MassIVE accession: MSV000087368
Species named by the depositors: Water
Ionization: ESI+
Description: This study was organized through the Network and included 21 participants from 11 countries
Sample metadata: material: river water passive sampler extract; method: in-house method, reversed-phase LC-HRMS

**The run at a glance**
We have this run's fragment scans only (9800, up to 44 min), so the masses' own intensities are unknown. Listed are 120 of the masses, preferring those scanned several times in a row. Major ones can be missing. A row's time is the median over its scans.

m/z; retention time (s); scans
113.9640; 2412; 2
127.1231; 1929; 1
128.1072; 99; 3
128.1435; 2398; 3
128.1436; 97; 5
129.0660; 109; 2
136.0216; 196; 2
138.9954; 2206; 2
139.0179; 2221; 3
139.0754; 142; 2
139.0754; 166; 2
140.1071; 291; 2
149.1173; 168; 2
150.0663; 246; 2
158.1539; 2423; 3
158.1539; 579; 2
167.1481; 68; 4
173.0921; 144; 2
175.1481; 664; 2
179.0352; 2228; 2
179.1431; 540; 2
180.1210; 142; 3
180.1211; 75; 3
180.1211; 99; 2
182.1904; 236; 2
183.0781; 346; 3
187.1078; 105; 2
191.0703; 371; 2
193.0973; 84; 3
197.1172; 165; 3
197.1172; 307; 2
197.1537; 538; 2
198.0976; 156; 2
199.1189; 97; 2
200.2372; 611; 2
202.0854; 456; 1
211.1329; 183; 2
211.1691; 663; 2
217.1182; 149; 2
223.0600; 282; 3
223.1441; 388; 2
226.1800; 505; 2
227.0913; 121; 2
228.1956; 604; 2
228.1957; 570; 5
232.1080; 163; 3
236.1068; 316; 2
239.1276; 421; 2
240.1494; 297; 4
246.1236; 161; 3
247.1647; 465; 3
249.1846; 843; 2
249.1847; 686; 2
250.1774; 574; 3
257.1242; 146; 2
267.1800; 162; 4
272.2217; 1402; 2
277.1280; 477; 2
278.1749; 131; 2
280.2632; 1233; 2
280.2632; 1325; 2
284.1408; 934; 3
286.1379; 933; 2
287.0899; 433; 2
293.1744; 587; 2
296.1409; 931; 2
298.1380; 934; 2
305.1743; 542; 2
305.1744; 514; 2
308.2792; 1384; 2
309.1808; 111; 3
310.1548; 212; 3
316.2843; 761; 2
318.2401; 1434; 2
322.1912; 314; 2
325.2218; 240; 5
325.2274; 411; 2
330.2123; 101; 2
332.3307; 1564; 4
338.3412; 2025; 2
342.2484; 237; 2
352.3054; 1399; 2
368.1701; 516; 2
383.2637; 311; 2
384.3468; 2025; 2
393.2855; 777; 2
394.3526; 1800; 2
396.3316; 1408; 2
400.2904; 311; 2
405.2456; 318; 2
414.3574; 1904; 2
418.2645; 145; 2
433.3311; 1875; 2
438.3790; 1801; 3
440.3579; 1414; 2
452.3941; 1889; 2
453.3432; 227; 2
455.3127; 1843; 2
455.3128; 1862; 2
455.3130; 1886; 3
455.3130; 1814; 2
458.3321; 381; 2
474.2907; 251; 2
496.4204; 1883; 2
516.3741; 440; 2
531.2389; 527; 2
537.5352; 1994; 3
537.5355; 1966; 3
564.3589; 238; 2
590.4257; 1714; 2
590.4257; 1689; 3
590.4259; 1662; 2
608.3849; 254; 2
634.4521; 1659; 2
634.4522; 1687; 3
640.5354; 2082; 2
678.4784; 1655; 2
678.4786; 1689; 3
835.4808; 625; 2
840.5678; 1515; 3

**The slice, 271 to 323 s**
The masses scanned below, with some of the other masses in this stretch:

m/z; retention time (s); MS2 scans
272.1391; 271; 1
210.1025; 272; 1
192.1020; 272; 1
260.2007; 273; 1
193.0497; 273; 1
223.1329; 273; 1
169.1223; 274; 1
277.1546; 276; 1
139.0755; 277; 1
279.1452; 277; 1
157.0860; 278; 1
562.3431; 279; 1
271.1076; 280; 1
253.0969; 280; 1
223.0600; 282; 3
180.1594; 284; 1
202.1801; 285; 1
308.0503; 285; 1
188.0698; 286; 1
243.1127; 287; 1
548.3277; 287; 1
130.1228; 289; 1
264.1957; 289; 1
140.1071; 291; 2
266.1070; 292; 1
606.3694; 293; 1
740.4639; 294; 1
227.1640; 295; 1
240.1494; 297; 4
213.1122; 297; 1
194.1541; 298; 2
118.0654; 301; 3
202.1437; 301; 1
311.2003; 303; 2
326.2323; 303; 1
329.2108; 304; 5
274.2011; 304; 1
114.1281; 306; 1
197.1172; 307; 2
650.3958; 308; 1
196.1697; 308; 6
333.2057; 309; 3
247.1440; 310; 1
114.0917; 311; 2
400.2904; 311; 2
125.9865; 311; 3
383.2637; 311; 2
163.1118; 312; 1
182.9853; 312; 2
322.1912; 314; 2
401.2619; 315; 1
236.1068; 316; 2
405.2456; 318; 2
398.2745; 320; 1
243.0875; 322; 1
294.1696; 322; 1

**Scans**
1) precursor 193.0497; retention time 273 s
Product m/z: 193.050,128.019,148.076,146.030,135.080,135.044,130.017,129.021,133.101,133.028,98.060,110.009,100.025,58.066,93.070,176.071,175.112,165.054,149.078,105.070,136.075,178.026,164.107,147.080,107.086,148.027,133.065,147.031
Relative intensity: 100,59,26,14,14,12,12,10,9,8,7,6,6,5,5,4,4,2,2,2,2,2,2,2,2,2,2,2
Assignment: Losses from the precursor: C2H4O2 to 133.028.

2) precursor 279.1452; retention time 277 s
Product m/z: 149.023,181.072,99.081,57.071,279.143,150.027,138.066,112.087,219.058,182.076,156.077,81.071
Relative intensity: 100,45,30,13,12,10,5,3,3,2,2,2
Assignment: [M+H]+ of C13H18N4O3; a weak lead is Pentoxifylline, CC(=O)CCCCn1c(=O)c2c(ncn2C)n(C)c1=O or something close to it.
Structure candidates for C13H18N4O3 [M+H]+, most likely first: Pentoxifylline, CC(=O)CCCCn1c(=O)c2c(ncn2C)n(C)c1=O 0.43; CC(=O)CCCCOc1nc(=O)n(C)c2ncn(C)c12 0.05; 3,8-dimethyl-1-(5-oxohexyl)-7H-purine-2,6-dione, CC(=O)CCCCn1c(=O)c2[nH]c(C)nc2n(C)c1=O 0.03; none of these 0.49
Peaks: 279.143 = precursor; 181.072 = C7H9N4O2+ loss of C6H10O; 149.023 = C8H5O3+; 138.066 = C6H8N3O+; 99.081 = C6H11O+; 57.071 = C4H9+

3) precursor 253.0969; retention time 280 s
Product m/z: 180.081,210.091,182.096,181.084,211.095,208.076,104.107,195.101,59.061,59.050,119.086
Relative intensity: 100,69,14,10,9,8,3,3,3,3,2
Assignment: [M+H]+ of C15H12N2O2; best candidate, uncertain: Oxcarbazepine, NC(=O)N1c2ccccc2CC(=O)c2ccccc21.
Structure candidates for C15H12N2O2 [M+H]+, most likely first: Oxcarbazepine, NC(=O)N1c2ccccc2CC(=O)c2ccccc21 0.60; Carbamazepine-10,11-epoxide, NC(=O)N1c2ccccc2C2OC2c2ccccc21 0.19; none of these 0.21
Peaks: 210.091 = C14H12NO+ loss of HNCO; 208.076 = C14H10NO+ loss of CH3NO; 182.096 = C13H12N+ loss of C2HNO2; 180.081 = C13H10N+ loss of C2H3NO2

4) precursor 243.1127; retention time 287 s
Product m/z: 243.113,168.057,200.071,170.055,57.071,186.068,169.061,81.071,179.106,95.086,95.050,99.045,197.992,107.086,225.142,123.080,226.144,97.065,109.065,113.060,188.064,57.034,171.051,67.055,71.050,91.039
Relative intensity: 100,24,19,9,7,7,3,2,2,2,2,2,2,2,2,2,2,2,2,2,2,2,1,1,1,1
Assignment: Best ion formula, uncertain: C14H15N2O2+.
Peaks: 243.113 = precursor; 200.071 = C12H10NO2+ loss of C2H5N; 186.068 = C12H10O2+•; 168.057 = C12H8O+•; 123.080 = C8H11O+; 113.060 = C6H9O2+; 109.065 = C7H9O+; 107.086 = C8H11+; 99.045 = C5H7O2+; 97.065 = C6H9O+; 95.086 = C7H11+; 95.050 = C6H7O+; 81.071 = C6H9+; 71.050 = C4H7O+; 67.055 = C5H7+; 57.071 = C4H9+; 57.034 = C3H5O+

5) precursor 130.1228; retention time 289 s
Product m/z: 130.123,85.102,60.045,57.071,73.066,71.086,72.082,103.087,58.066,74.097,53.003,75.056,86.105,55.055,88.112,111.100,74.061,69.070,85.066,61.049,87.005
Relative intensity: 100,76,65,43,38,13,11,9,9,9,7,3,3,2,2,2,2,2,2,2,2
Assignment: Best ion formula, uncertain: C7H16NO+. This ion alone may not settle the call.
Peaks: 130.123 = precursor; 85.102 = C6H13+ loss of CH3NO; 74.097 = C4H12N+ loss of C3H4O; 73.066 = C4H9O+ loss of C3H7N; 72.082 = C4H10N+ loss of C3H6O; 71.086 = C5H11+ loss of C2H5NO; 60.045 = C2H6NO+ loss of C5H10; 58.066 = C3H8N+ loss of C4H8O; 57.071 = C4H9+ loss of C3H7NO

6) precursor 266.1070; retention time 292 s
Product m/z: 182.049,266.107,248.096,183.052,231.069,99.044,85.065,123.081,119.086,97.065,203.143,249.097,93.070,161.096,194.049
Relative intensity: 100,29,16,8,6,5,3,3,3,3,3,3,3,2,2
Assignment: [M+H]+ of C11H15N5OS; best candidate, uncertain: CSc1nc(NCC=C(C)CO)c2[nH]cnc2n1. Class: Imidazopyrimidines.
Structure candidates for C11H15N5OS [M+H]+, most likely first: CSc1nc(NCC=C(C)CO)c2[nH]cnc2n1 0.69; none of these 0.31
Peaks: 266.107 = precursor; 248.096 = C11H14N5S+ loss of H2O; 231.069 = C11H11N4S+ loss of H2O + NH3; 182.049 = C6H8N5S+ loss of C5H8O

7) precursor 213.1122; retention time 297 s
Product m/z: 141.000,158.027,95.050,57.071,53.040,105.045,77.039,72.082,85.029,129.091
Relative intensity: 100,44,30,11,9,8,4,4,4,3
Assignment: Fragments with one fitting formula: 105.045 C6H5N2+, 95.050 C6H7O+.

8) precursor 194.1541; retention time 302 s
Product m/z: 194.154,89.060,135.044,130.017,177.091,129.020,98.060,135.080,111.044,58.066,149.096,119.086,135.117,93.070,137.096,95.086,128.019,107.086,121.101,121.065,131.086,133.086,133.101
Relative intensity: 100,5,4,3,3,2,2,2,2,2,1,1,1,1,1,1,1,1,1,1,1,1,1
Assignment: Best ion formula, uncertain: C12H20NO+. The call may need more than this one scan.

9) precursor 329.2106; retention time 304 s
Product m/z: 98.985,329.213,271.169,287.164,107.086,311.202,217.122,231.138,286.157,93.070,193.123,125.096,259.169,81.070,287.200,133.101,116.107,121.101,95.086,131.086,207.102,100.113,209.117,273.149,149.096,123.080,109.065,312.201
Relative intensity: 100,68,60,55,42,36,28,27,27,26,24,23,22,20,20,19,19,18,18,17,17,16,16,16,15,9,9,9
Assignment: Ion C21H29O3+, likely [M+H]+ of C21H28O3; structure open. Class: Benzopyrans.
Structure candidates for C21H28O3 [M+H]+, most likely first: CCCCCc1cc(O)c2c(c1)OC(C)(C)C1=C2C(=O)C(C)CC1 0.08; CCCCCc1cc(O)c2c(c1)OC(C)(C)C1=C2CC(C)CC1=O 0.08; none of these 0.84
Peaks: 329.213 = precursor; 287.200 = C19H27O2+ loss of C2H2O; 287.164 = C18H23O3+ loss of C3H6; 286.157 = C18H22O3+•; 273.149 = C17H21O3+ loss of C4H8; 271.169 = C18H23O2+ loss of C3H6O; 259.169 = C17H23O2+ loss of C4H6O; 231.138 = C15H19O2+ loss of C6H10O; 217.122 = C14H17O2+; 209.117 = C12H17O3+; 207.102 = C12H15O3+; 193.123 = C12H17O2+; 149.096 = C10H13O+; 133.101 = C10H13+; 131.086 = C10H11+; 125.096 = C8H13O+; 123.080 = C8H11O+; 121.101 = C9H13+; 109.065 = C7H9O+; 107.086 = C8H11+; 95.086 = C7H11+; 93.070 = C7H9+; 81.070 = C6H9+

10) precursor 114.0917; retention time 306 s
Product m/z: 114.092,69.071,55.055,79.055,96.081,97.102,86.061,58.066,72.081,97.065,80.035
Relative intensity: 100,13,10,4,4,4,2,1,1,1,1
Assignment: Best ion formula, uncertain: C6H12NO+. The call may need more than this one scan.
Structure candidates for C6H11NO [M+H]+, most likely first: Caprolactam, OC1=NCCCCC1 0.50; none of these 0.50
Peaks: 114.092 = precursor; 97.065 = C6H9O+ loss of NH3; 96.081 = C6H10N+ loss of H2O; 86.061 = C4H8NO+ loss of C2H4; 79.055 = C6H7+ loss of H2O + NH3; 72.081 = C4H10N+ loss of C2H2O; 69.071 = C5H9+ loss of CH3NO; 58.066 = C3H8N+ loss of C3H4O; 55.055 = C4H7+ loss of C2H5NO

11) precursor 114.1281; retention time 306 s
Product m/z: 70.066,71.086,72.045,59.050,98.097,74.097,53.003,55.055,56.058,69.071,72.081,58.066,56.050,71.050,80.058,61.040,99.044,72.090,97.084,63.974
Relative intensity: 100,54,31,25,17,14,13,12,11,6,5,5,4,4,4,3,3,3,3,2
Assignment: Best ion formula, uncertain: C7H16N+.
Peaks: 98.097 = C6H12N+ loss of CH4; 74.097 = C4H12N+ loss of C3H4; 72.081 = C4H10N+ loss of C3H6; 71.086 = C5H11+ loss of C2H5N; 70.066 = C4H8N+ loss of C3H8; 69.071 = C5H9+ loss of C2H7N; 58.066 = C3H8N+ loss of C4H8; 56.050 = C3H6N+ loss of C4H10; 55.055 = C4H7+ loss of C3H9N

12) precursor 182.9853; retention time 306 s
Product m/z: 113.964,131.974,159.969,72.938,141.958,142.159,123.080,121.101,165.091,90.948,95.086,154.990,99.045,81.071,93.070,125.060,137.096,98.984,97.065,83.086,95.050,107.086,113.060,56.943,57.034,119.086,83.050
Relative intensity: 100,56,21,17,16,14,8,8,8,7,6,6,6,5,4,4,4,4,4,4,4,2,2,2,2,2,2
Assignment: Reads as iron adduct ion (FeC5H7N2O2+). This scan alone may not settle the call.

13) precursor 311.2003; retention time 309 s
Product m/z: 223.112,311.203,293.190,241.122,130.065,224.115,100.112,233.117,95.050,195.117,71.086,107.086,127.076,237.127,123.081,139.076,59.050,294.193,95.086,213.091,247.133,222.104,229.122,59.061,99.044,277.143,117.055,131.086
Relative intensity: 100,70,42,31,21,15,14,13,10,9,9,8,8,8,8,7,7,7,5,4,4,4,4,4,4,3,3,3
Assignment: Losses from the precursor: H2O to 293.190. Fragments with one fitting formula: 139.076 C8H11O2+, 127.076 C7H11O2+, 123.081 C8H11O+, 107.086 C8H11+, 100.112 C6H14N+.

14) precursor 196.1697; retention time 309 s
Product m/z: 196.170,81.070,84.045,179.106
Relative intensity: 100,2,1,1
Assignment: Ion C12H22NO+, likely [M+H]+ of C12H21NO; structure open.
Peaks: 196.170 = precursor; 84.045 = C4H6NO+; 81.070 = C6H9+

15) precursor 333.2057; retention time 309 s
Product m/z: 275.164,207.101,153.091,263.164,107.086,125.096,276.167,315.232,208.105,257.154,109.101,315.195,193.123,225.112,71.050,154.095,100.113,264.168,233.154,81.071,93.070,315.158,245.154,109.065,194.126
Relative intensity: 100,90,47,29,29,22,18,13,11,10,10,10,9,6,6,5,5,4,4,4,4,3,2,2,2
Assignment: [M+H]+ of C20H28O4; a weak lead is Cannabichromanon, CCCCCc1cc(O)c2c(c1)OC(C)(C)C(CCC(C)=O)C2=O or something close to it. Class: Benzopyrans.
Structure candidates for C20H28O4 [M+H]+, most likely first: Cannabichromanon, CCCCCc1cc(O)c2c(c1)OC(C)(C)C(CCC(C)=O)C2=O 0.47; none of these 0.53
Peaks: 315.195 = C20H27O3+ loss of H2O; 275.164 = C17H23O3+ loss of C3H6O; 263.164 = C16H23O3+ loss of C4H6O; 257.154 = C17H21O2+ loss of C3H8O2; 233.154 = C15H21O2+; 225.112 = C12H17O4+; 207.101 = C12H15O3+; 193.123 = C12H17O2+; 153.091 = C9H13O2+; 125.096 = C8H13O+; 109.101 = C8H13+; 107.086 = C8H11+; 93.070 = C7H9+; 81.071 = C6H9+; 71.050 = C4H7O+

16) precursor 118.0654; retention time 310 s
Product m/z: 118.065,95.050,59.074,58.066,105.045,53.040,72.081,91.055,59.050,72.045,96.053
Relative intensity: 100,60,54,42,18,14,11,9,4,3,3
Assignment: Best ion formula, uncertain: C8H8N+. The call may need more than this one scan.

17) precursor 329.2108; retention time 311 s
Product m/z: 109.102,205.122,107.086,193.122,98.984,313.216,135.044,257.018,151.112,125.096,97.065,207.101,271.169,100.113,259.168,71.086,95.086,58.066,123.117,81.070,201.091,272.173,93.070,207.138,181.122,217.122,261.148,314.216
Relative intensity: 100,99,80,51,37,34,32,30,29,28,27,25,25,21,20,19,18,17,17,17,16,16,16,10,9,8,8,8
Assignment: Ion C21H29O3+, likely [M+H]+ of C21H28O3; structure open.
Peaks: 271.169 = C18H23O2+ loss of C3H6O; 261.148 = C16H21O3+ loss of C5H8; 217.122 = C14H17O2+; 207.138 = C13H19O2+; 207.101 = C12H15O3+; 205.122 = C13H17O2+; 201.091 = C13H13O2+; 193.122 = C12H17O2+; 181.122 = C11H17O2+; 151.112 = C10H15O+; 135.044 = C8H7O2+; 125.096 = C8H13O+; 123.117 = C9H15+; 109.102 = C8H13+; 107.086 = C8H11+; 97.065 = C6H9O+; 95.086 = C7H11+; 93.070 = C7H9+; 81.070 = C6H9+; 71.086 = C5H11+

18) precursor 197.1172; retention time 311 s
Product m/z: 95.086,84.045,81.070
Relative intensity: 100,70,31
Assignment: Ion C11H17O3+, likely [M+H]+ of C11H16O3; structure open.
Peaks: 95.086 = C7H11+; 81.070 = C6H9+

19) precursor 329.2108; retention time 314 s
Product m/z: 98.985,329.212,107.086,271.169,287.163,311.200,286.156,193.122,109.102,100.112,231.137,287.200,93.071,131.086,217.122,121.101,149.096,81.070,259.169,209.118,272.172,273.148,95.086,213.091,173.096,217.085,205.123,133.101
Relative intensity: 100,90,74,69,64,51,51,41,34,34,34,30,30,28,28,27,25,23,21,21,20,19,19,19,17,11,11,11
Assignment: Ion C21H29O3+, likely [M+H]+ of C21H28O3; structure open.
Structure candidates for C21H28O3 [M+H]+, most likely first: CCCCCc1cc(O)c2c(c1)OC(C)(C)C1=C2C(=O)C(C)CC1 0.08; CCCCCc1cc(O)c2c(c1)OC(C)(C)C1=C2CC(C)CC1=O 0.08; none of these 0.84
Peaks: 329.212 = precursor; 311.200 = C21H27O2+ loss of H2O; 287.200 = C19H27O2+ loss of C2H2O; 287.163 = C18H23O3+ loss of C3H6; 286.156 = C18H22O3+•; 273.148 = C17H21O3+ loss of C4H8; 271.169 = C18H23O2+ loss of C3H6O; 259.169 = C17H23O2+ loss of C4H6O; 217.122 = C14H17O2+; 217.085 = C13H13O3+; 213.091 = C14H13O2+; 209.118 = C12H17O3+; 205.123 = C13H17O2+; 193.122 = C12H17O2+; 173.096 = C12H13O+; 149.096 = C10H13O+; 133.101 = C10H13+; 131.086 = C10H11+; 121.101 = C9H13+; 109.102 = C8H13+; 107.086 = C8H11+; 95.086 = C7H11+; 93.071 = C7H9+; 81.070 = C6H9+

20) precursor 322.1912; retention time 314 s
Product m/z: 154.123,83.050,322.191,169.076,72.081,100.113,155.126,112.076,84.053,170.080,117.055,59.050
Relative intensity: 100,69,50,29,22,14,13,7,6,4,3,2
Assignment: Best ion formula, uncertain: C20H24N3O+.
Peaks: 322.191 = precursor; 169.076 = C11H9N2+; 154.123 = C9H16NO+; 112.076 = C6H10NO+; 100.113 = C6H14N+; 83.050 = C5H7O+; 72.081 = C4H10N+

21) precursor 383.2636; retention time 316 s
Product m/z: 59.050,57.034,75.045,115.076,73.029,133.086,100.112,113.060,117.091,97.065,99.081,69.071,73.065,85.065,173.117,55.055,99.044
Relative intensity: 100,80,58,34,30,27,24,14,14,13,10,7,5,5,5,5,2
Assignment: Ion C18H39O8+, likely [M+H]+ of C18H38O8; structure open. Class: Organooxygen compounds.
Peaks: 173.117 = C9H17O3+; 133.086 = C6H13O3+; 117.091 = C6H13O2+; 115.076 = C6H11O2+; 113.060 = C6H9O2+; 99.081 = C6H11O+; 97.065 = C6H9O+; 85.065 = C5H9O+; 75.045 = C3H7O2+; 73.065 = C4H9O+; 73.029 = C3H5O2+; 69.071 = C5H9+; 59.050 = C3H7O+; 57.034 = C3H5O+; 55.055 = C4H7+

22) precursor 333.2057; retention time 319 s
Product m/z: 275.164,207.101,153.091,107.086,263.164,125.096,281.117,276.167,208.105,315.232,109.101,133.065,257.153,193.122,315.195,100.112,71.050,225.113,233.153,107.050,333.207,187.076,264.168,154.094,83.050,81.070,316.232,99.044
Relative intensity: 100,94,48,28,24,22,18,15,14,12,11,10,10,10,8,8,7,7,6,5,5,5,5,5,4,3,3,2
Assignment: [M+H]+ of C20H28O4; a weak lead is Cannabichromanon, CCCCCc1cc(O)c2c(c1)OC(C)(C)C(CCC(C)=O)C2=O or something close to it.
Structure candidates for C20H28O4 [M+H]+, most likely first: Cannabichromanon, CCCCCc1cc(O)c2c(c1)OC(C)(C)C(CCC(C)=O)C2=O 0.47; none of these 0.53
Peaks: 333.207 = precursor; 315.195 = C20H27O3+ loss of H2O; 275.164 = C17H23O3+ loss of C3H6O; 263.164 = C16H23O3+ loss of C4H6O; 257.153 = C17H21O2+ loss of C3H8O2; 233.153 = C15H21O2+; 225.113 = C12H17O4+; 207.101 = C12H15O3+; 193.122 = C12H17O2+; 187.076 = C12H11O2+; 153.091 = C9H13O2+; 133.065 = C9H9O+; 125.096 = C8H13O+; 109.101 = C8H13+; 107.086 = C8H11+; 107.050 = C7H7O+; 71.050 = C4H7O+

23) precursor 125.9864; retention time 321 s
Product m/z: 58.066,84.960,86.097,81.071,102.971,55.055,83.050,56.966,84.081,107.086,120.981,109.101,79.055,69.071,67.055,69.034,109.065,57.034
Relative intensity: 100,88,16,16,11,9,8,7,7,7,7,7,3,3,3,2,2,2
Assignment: No confident match or formula.

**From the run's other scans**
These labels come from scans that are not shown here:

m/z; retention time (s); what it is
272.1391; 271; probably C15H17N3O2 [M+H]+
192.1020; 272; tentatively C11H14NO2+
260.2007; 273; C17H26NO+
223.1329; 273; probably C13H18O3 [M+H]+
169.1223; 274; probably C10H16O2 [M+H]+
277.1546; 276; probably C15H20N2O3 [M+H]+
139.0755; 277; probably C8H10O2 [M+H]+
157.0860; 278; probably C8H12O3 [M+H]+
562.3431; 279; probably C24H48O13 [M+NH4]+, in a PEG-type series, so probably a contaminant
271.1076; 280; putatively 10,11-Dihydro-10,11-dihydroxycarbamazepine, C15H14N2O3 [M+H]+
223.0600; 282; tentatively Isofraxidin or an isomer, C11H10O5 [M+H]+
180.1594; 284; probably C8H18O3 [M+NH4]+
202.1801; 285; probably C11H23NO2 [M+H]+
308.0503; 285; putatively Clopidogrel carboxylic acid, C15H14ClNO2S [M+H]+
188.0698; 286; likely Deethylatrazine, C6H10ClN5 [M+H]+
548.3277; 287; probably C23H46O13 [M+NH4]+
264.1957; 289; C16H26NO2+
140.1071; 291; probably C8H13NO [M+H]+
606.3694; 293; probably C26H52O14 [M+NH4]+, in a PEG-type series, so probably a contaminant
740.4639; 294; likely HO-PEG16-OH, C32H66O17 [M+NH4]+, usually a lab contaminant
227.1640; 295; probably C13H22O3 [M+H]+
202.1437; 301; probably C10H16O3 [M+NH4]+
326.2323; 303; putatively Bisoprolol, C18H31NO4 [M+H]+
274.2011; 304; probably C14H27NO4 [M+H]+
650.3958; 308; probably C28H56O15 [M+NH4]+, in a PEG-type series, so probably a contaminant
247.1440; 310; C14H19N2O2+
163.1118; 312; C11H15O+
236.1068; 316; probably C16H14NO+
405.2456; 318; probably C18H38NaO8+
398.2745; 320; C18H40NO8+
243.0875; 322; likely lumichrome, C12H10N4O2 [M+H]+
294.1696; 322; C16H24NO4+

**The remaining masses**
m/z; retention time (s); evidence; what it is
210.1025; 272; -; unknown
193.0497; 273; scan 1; unknown
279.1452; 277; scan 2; tentatively Pentoxifylline or an isomer, C13H18N4O3 [M+H]+
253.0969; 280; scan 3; tentatively Oxcarbazepine, C15H12N2O2 [M+H]+
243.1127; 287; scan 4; tentatively C14H15N2O2+
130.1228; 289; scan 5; tentatively C7H16NO+
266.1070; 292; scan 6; tentatively CSc1nc(NCC=C(C)CO)c2[nH]cnc2n1, C11H15N5OS [M+H]+
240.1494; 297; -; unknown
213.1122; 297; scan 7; unknown
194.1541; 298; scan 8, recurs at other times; tentatively C12H20NO+ (perhaps background, or a peak's tail)
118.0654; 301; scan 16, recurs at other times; tentatively C8H8N+ (perhaps background, or a peak's tail)
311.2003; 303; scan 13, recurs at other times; unknown (perhaps background, or a peak's tail)
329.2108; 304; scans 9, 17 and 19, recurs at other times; probably C21H28O3 [M+H]+ (perhaps background, or a peak's tail)
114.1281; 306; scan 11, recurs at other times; tentatively C7H16N+ (perhaps background, or a peak's tail)
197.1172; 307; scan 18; probably C11H16O3 [M+H]+
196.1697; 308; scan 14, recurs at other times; probably C12H21NO [M+H]+ (perhaps background, or a peak's tail)
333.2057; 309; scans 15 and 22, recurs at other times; tentatively Cannabichromanon or an isomer, C20H28O4 [M+H]+ (perhaps background, or a peak's tail)
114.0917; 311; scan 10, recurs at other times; tentatively C6H12NO+ (perhaps background, or a peak's tail)
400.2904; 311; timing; probably [M+NH4]+ of the molecule that gives 383.2637 (C18H38O8)
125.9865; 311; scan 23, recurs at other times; unknown (perhaps background, or a peak's tail)
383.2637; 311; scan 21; probably C18H38O8 [M+H]+
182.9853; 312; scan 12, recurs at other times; probably an iron adduct ion (perhaps background, or a peak's tail)
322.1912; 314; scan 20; tentatively C20H24N3O+
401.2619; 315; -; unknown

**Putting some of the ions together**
- At 311 s, 2 masses probably come from one molecule, C18H38O8: 383.2637 [M+H]+ and 400.2904 [M+NH4]+.